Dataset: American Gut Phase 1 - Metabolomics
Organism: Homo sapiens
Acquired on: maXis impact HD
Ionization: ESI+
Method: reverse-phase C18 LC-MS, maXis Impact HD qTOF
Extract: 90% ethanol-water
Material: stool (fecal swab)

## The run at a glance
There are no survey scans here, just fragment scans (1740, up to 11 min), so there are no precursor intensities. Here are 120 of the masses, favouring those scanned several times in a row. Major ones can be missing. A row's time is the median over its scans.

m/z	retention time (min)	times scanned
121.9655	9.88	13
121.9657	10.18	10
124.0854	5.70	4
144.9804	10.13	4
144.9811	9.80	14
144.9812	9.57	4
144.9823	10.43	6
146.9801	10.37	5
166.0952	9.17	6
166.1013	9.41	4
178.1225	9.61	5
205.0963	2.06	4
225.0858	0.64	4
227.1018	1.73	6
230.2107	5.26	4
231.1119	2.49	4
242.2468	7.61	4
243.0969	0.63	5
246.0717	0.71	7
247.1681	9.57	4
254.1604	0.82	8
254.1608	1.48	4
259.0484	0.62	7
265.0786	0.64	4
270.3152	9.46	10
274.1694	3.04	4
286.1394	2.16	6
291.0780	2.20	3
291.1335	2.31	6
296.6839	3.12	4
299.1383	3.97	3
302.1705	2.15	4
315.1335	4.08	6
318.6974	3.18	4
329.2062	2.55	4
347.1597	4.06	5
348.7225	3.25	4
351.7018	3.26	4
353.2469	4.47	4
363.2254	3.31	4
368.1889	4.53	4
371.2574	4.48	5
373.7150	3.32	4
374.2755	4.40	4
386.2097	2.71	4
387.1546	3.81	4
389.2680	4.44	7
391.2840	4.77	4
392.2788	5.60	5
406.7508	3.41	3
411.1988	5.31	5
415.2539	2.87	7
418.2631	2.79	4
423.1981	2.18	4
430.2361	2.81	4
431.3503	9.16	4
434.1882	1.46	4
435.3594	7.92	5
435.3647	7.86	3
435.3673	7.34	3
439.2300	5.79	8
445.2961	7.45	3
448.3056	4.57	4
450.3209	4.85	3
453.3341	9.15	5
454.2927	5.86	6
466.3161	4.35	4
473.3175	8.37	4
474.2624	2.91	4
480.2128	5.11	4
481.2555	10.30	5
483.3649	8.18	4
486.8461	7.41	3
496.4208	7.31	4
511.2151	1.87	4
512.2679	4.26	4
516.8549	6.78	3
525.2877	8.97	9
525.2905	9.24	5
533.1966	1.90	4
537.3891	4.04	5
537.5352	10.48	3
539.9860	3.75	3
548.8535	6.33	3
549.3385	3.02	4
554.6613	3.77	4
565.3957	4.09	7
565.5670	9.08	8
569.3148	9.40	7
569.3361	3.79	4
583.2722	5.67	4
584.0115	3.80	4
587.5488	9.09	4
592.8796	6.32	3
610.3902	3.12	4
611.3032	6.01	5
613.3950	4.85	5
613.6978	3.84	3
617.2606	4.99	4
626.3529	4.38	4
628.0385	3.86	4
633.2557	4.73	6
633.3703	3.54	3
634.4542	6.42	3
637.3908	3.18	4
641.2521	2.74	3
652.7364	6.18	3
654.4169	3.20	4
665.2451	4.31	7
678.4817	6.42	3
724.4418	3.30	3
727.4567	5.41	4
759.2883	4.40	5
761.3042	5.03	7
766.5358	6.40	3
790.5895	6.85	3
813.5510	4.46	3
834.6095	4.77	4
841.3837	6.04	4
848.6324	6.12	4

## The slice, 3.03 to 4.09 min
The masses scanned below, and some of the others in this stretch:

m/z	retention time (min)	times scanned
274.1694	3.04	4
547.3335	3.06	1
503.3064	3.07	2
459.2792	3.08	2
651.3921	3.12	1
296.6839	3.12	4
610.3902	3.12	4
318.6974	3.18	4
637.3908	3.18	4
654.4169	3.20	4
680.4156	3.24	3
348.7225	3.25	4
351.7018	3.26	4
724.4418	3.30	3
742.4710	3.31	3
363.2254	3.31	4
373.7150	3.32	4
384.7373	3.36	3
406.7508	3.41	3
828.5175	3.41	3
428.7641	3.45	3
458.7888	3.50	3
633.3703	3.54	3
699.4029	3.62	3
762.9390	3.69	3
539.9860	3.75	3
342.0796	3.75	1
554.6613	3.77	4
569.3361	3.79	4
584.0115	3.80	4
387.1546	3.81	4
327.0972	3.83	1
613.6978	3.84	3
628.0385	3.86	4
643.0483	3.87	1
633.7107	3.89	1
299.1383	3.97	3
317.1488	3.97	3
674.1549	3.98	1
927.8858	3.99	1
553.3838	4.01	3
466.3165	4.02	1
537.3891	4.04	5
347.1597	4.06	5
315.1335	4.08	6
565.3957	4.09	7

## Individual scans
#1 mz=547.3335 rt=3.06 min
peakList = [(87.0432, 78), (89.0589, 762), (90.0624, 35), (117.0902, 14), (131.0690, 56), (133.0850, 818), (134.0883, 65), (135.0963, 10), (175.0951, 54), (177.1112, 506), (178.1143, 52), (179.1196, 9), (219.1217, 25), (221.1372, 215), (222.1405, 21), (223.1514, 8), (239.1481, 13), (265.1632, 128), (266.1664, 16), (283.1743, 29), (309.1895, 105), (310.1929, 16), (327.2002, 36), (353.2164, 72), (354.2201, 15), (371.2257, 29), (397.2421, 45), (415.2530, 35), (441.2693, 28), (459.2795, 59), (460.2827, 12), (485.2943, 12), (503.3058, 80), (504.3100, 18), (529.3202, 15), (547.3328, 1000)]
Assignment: Composition C24H51O13+; not identified further. (p = 0.99). Class: Organooxygen compounds.
Peak assignments: 87.0432 = C4H7O2+ | 89.0589 = C4H9O2+ | 131.0690 = C6H11O3+ | 133.0850 = C6H13O3+ | 175.0951 = C8H15O4+ | 177.1112 = C8H17O4+ | 221.1372 = C10H21O5+ | 265.1632 = C12H25O6+ | 309.1895 = C14H29O7+ | 327.2002 = C14H31O8+ | 353.2164 = C16H33O8+ | 397.2421 = C18H37O9+ | 415.2530 = C18H39O10+ | 459.2795 = C20H43O11+ (loss of C4H8O2) | 503.3058 = C22H47O12+ (loss of C2H4O) | 547.3328 = C24H51O13+ (precursor)

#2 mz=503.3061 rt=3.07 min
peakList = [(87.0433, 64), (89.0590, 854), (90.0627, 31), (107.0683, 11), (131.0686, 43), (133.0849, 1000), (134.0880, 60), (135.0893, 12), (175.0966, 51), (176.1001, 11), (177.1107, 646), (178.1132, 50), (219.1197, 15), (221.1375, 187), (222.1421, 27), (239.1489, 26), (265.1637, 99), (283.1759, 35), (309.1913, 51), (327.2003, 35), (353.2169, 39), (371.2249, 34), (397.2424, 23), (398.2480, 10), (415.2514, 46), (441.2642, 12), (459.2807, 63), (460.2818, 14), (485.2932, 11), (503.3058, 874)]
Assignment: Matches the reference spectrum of undecaethylene glycol. Formula C22H46O12, ion [M+H]+, structure OCCOCCOCCOCCOCCOCCOCCOCCOCCOCCOCCO.
Peak assignments: 87.0433 = C4H7O2+ | 89.0590 = C4H9O2+ (piece *CCOCCO) | 133.0849 = C6H13O3+ (piece *CCOCCOCCO) | 175.0966 = C8H15O4+ | 177.1107 = C8H17O4+ (piece *CCOCCOCCOCCO) | 221.1375 = C10H21O5+ (piece *CCOCCOCCOCCOCCO) | 239.1489 = C10H23O6+ (piece *OCCOCCOCCOCCOCCO) | 265.1637 = C12H25O6+ (piece *CCOCCOCCOCCOCCOCCO) | 327.2003 = C14H31O8+ (piece *OCCOCCOCCOCCOCCOCCOCCO) | 503.3058 = C22H47O12+ (precursor)

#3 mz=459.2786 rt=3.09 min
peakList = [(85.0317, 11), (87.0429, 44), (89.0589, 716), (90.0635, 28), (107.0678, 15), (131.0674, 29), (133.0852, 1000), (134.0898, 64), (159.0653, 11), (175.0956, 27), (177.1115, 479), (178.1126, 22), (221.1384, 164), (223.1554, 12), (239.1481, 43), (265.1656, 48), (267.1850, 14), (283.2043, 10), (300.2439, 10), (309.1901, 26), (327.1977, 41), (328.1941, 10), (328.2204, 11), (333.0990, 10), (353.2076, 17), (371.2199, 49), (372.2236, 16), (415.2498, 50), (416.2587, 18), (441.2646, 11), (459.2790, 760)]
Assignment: Putatively decaethylene glycol (C20H42O11, [M+H]+): OCCOCCOCCOCCOCCOCCOCCOCCOCCOCCO.
Peak assignments: 87.0429 = C4H7O2+ | 89.0589 = C4H9O2+ (piece *CCOCCO) | 133.0852 = C6H13O3+ (piece *CCOCCOCCO) | 175.0956 = C8H15O4+ | 177.1115 = C8H17O4+ (piece *CCOCCOCCOCCO) | 221.1384 = C10H21O5+ (piece *CCOCCOCCOCCOCCO) | 239.1481 = C10H23O6+ (piece *OCCOCCOCCOCCOCCO) | 309.1901 = C14H29O7+ (piece *CCOCCOCCOCCOCCOCCOCCO) | 415.2498 = C18H39O10+ (loss of C2H4O) | 459.2790 = C20H43O11+ (precursor)

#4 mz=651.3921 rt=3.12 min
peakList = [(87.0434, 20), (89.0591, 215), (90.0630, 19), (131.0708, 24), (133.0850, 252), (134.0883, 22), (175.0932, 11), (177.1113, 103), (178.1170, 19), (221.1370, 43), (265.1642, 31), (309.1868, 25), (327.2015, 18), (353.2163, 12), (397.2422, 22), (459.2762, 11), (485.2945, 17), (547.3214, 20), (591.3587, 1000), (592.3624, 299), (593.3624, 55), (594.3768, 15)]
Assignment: By mass alone: 89.0591 C4H9O2+.

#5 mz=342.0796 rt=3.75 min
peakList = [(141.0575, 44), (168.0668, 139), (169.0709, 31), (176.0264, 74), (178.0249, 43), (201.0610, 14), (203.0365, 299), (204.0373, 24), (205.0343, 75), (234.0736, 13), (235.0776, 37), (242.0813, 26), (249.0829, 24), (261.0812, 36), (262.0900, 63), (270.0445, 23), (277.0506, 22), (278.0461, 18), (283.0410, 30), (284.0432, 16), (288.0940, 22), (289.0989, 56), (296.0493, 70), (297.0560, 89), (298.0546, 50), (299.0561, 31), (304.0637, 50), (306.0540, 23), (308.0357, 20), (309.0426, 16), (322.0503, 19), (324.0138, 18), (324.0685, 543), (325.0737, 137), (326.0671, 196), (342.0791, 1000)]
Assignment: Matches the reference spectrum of alpha-Hydroxymidazolam. Formula C18H13ClFN3O, ion [M+H]+, structure C1(c2ccccc2F)=NCc2cnc(CO)n2-c2ccc(Cl)cc21.
Peak assignments: 168.0668 = C11H8N2+• | 176.0264 = C7H8ClFNO+ | 261.0812 = C17H10FN2+ (loss of CH4ClNO) | 262.0900 = C17H11FN2+• | 277.0506 = C17H10ClN2+ (loss of CH4FNO) | 283.0410 = C16H9ClFN2+ (loss of C2H5NO) | 289.0989 = C18H12FN3+• | 296.0493 = C17H10ClFN2+• | 297.0560 = C17H11ClFN2+ (loss of CH3NO) | 324.0685 = C18H12ClFN3+ (loss of H2O) | 342.0791 = C18H14ClFN3O+ (precursor)

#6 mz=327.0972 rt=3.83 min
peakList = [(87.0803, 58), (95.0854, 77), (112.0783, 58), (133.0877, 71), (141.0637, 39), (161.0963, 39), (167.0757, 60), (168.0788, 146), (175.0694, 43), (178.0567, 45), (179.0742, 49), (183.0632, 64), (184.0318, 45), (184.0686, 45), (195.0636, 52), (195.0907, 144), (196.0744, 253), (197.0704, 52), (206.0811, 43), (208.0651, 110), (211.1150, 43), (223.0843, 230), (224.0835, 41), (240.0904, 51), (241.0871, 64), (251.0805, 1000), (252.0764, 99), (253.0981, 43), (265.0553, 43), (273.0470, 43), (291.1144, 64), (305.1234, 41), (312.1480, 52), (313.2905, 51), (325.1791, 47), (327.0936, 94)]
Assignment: By mass alone: 95.0854 C7H11+, 87.0803 C5H11O+.

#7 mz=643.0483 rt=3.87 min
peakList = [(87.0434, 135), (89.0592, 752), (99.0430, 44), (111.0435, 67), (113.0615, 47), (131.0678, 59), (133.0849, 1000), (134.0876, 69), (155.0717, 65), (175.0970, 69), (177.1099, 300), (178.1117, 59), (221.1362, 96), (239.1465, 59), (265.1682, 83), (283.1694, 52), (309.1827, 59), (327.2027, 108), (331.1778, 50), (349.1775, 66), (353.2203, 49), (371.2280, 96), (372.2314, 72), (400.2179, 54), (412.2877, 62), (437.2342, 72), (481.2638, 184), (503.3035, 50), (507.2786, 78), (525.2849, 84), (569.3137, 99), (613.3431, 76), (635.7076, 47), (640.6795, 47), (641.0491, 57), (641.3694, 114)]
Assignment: By mass alone: 89.0592 C4H9O2+, 87.0434 C4H7O2+.

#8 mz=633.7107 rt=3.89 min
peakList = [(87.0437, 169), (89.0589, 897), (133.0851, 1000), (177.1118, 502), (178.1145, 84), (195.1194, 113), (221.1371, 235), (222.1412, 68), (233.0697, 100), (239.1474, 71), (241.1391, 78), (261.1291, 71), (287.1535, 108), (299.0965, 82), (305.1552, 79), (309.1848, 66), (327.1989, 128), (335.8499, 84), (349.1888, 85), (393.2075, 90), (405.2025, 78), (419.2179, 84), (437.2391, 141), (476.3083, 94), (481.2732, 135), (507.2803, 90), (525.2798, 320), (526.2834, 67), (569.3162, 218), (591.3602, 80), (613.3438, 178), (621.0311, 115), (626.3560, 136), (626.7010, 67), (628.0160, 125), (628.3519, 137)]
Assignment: By mass alone: 89.0589 C4H9O2+, 87.0437 C4H7O2+.

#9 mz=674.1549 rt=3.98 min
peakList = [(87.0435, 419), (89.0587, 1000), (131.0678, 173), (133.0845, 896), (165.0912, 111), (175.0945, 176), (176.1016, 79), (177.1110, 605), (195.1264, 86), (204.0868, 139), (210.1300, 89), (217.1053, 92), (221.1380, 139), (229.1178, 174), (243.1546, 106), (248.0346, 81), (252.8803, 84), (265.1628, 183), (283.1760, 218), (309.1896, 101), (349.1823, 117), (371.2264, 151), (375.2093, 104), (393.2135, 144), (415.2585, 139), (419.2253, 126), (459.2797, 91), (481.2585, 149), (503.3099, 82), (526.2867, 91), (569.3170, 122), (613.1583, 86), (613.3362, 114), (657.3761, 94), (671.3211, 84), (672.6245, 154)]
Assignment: By mass alone: 89.0587 C4H9O2+, 87.0435 C4H7O2+.

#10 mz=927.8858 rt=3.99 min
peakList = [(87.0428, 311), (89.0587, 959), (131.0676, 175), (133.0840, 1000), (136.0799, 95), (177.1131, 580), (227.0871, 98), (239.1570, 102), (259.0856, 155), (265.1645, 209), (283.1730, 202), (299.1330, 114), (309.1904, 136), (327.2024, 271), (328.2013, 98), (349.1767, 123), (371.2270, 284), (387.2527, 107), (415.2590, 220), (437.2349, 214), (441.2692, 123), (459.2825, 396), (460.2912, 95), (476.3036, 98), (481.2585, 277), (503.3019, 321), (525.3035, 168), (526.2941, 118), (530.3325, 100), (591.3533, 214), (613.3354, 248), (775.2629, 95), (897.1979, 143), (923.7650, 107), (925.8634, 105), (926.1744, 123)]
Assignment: By mass alone: 89.0587 C4H9O2+, 87.0428 C4H7O2+.

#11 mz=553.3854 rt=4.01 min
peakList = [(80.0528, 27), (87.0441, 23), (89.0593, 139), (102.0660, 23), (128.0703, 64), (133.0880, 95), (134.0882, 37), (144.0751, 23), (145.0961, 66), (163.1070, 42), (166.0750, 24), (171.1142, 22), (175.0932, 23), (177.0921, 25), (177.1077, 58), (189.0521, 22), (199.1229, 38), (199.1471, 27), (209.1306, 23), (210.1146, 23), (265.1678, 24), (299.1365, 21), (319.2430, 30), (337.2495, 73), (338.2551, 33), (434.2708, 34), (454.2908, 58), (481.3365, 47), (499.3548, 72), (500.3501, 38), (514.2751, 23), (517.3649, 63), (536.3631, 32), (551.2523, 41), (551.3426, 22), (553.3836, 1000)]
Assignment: Mass differences fit 2 H2O to 517.3649. By mass alone: 163.1070 C6H15N2O3+, 145.0961 C6H13N2O2+, 128.0703 C6H10NO2+, 89.0593 C4H9O2+, 87.0441 C4H7O2+.

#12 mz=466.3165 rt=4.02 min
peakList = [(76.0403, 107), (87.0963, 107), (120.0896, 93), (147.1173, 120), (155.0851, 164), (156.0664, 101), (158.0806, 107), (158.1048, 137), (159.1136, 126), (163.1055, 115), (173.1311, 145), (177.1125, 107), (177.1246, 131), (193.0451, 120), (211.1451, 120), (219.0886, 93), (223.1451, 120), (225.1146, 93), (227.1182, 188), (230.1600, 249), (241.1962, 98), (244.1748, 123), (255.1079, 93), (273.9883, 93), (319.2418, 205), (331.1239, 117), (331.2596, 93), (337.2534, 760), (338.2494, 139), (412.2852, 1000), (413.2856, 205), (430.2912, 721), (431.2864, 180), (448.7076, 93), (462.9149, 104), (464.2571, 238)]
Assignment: Composition C26H44NO6+; not identified further.

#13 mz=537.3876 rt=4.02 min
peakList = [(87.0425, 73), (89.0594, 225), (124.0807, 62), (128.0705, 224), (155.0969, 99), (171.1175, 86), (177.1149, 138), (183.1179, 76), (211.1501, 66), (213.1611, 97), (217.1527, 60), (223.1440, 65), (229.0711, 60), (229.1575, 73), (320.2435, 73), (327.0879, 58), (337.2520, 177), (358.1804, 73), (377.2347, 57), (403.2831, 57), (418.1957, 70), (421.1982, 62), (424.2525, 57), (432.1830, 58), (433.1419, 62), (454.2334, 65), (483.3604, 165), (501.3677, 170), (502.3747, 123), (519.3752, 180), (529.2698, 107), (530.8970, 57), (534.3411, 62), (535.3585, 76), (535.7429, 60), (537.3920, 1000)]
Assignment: Mass differences fit H2O to 519.3752. By mass alone: 128.0705 C6H10NO2+, 89.0594 C4H9O2+.

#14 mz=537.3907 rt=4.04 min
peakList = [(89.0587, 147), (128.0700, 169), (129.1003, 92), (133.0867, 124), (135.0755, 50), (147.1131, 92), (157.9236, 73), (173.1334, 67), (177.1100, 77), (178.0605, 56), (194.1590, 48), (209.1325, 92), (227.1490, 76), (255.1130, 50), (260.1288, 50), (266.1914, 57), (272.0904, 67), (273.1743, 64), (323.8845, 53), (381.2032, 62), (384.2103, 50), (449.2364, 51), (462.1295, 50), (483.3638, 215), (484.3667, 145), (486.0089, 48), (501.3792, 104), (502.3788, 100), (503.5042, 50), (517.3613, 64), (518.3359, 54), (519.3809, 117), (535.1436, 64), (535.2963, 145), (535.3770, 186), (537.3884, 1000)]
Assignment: Composition C30H53N2O6+; not identified further. This scan alone may not settle the call.

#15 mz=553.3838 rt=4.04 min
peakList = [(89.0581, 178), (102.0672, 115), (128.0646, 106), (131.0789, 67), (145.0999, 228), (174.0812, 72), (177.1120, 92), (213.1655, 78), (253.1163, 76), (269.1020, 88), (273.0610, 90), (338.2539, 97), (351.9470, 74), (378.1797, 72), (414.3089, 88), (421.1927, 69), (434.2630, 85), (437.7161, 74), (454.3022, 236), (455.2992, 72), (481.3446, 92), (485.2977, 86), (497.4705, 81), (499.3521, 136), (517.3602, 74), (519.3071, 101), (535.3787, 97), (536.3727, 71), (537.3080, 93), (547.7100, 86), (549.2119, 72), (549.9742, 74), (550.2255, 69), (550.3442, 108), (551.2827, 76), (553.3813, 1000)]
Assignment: Mass differences fit 2 H2O to 517.3602, 3 H2O to 499.3521. By mass alone: 145.0999 C11H13+.

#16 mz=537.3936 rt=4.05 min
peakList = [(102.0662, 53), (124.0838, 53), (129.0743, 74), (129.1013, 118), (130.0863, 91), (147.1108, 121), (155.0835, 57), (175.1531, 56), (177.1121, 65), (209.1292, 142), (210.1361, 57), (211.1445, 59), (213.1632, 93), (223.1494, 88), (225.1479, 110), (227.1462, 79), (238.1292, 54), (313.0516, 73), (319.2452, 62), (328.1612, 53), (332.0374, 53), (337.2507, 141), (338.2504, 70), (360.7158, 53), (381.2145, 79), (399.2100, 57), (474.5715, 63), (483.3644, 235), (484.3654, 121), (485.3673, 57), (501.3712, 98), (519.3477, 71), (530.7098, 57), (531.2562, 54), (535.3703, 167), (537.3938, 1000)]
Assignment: Mass differences fit 2 H2O to 501.3712. By mass alone: 130.0863 C6H12NO2+.

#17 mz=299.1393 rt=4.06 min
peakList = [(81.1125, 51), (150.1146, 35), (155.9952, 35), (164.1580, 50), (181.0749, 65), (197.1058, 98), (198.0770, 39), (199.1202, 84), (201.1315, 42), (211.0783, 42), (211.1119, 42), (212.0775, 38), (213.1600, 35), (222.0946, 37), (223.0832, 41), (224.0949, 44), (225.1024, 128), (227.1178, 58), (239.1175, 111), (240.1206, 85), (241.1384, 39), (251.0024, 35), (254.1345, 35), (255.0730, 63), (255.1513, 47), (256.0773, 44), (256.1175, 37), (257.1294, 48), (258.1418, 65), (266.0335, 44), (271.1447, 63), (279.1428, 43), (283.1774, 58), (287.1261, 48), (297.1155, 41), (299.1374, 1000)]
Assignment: Best ion formula, uncertain: C17H19N2O3+.

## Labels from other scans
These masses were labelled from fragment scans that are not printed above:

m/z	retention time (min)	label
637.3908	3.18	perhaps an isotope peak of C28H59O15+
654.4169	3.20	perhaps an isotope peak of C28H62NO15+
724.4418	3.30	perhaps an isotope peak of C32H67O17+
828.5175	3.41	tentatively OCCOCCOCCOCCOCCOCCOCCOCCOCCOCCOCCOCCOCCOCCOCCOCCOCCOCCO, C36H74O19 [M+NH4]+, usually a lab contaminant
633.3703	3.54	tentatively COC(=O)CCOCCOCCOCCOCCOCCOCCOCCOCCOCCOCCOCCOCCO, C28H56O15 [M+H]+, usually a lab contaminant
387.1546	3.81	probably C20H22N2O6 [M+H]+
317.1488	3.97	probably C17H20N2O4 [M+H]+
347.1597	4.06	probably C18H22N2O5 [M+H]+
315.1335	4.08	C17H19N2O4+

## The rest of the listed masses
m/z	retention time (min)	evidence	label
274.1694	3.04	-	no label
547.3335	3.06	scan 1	C24H51O13+, in a PEG-type series, so probably a contaminant
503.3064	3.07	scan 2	putatively undecaethylene glycol, C22H46O12 [M+H]+, usually a lab contaminant
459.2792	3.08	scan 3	putatively decaethylene glycol, C20H42O11 [M+H]+, usually a lab contaminant
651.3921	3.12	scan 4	no label
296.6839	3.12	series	probably an ethoxylated polymer, one of a series with steps of C2H4O
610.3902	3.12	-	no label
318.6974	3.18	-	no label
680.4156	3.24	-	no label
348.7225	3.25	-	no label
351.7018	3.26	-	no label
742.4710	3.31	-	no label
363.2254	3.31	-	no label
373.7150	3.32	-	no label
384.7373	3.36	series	probably an ethoxylated polymer, one of a series with steps of C2H4O
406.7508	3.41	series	probably an ethoxylated polymer, one of a series with steps of C2H4O
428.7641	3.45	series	probably an ethoxylated polymer, one of a series with steps of C2H4O
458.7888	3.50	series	probably an ethoxylated polymer, one of a series with steps of C2H4O
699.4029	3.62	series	probably an ethoxylated polymer, one of a series with steps of C2H4O
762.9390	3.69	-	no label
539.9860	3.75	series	probably an ethoxylated polymer, one of a series with steps of C2H4O
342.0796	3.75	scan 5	putatively alpha-Hydroxymidazolam, C18H13ClFN3O [M+H]+
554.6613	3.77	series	probably an ethoxylated polymer, one of a series with steps of C2H4O
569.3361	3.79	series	probably an ethoxylated polymer, one of a series with steps of C2H4O
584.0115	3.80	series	probably an ethoxylated polymer, one of a series with steps of C2H4O
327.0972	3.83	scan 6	no label
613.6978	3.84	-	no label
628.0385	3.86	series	probably an ethoxylated polymer, one of a series with steps of C2H4O
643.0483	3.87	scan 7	no label
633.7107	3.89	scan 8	no label
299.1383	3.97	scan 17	tentatively C17H19N2O3+
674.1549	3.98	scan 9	no label
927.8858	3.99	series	probably an ethoxylated polymer, one of a series with steps of C2H4O
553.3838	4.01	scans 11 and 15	no label
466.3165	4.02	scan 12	probably C26H44NO6+
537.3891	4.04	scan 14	probably C30H53N2O6+
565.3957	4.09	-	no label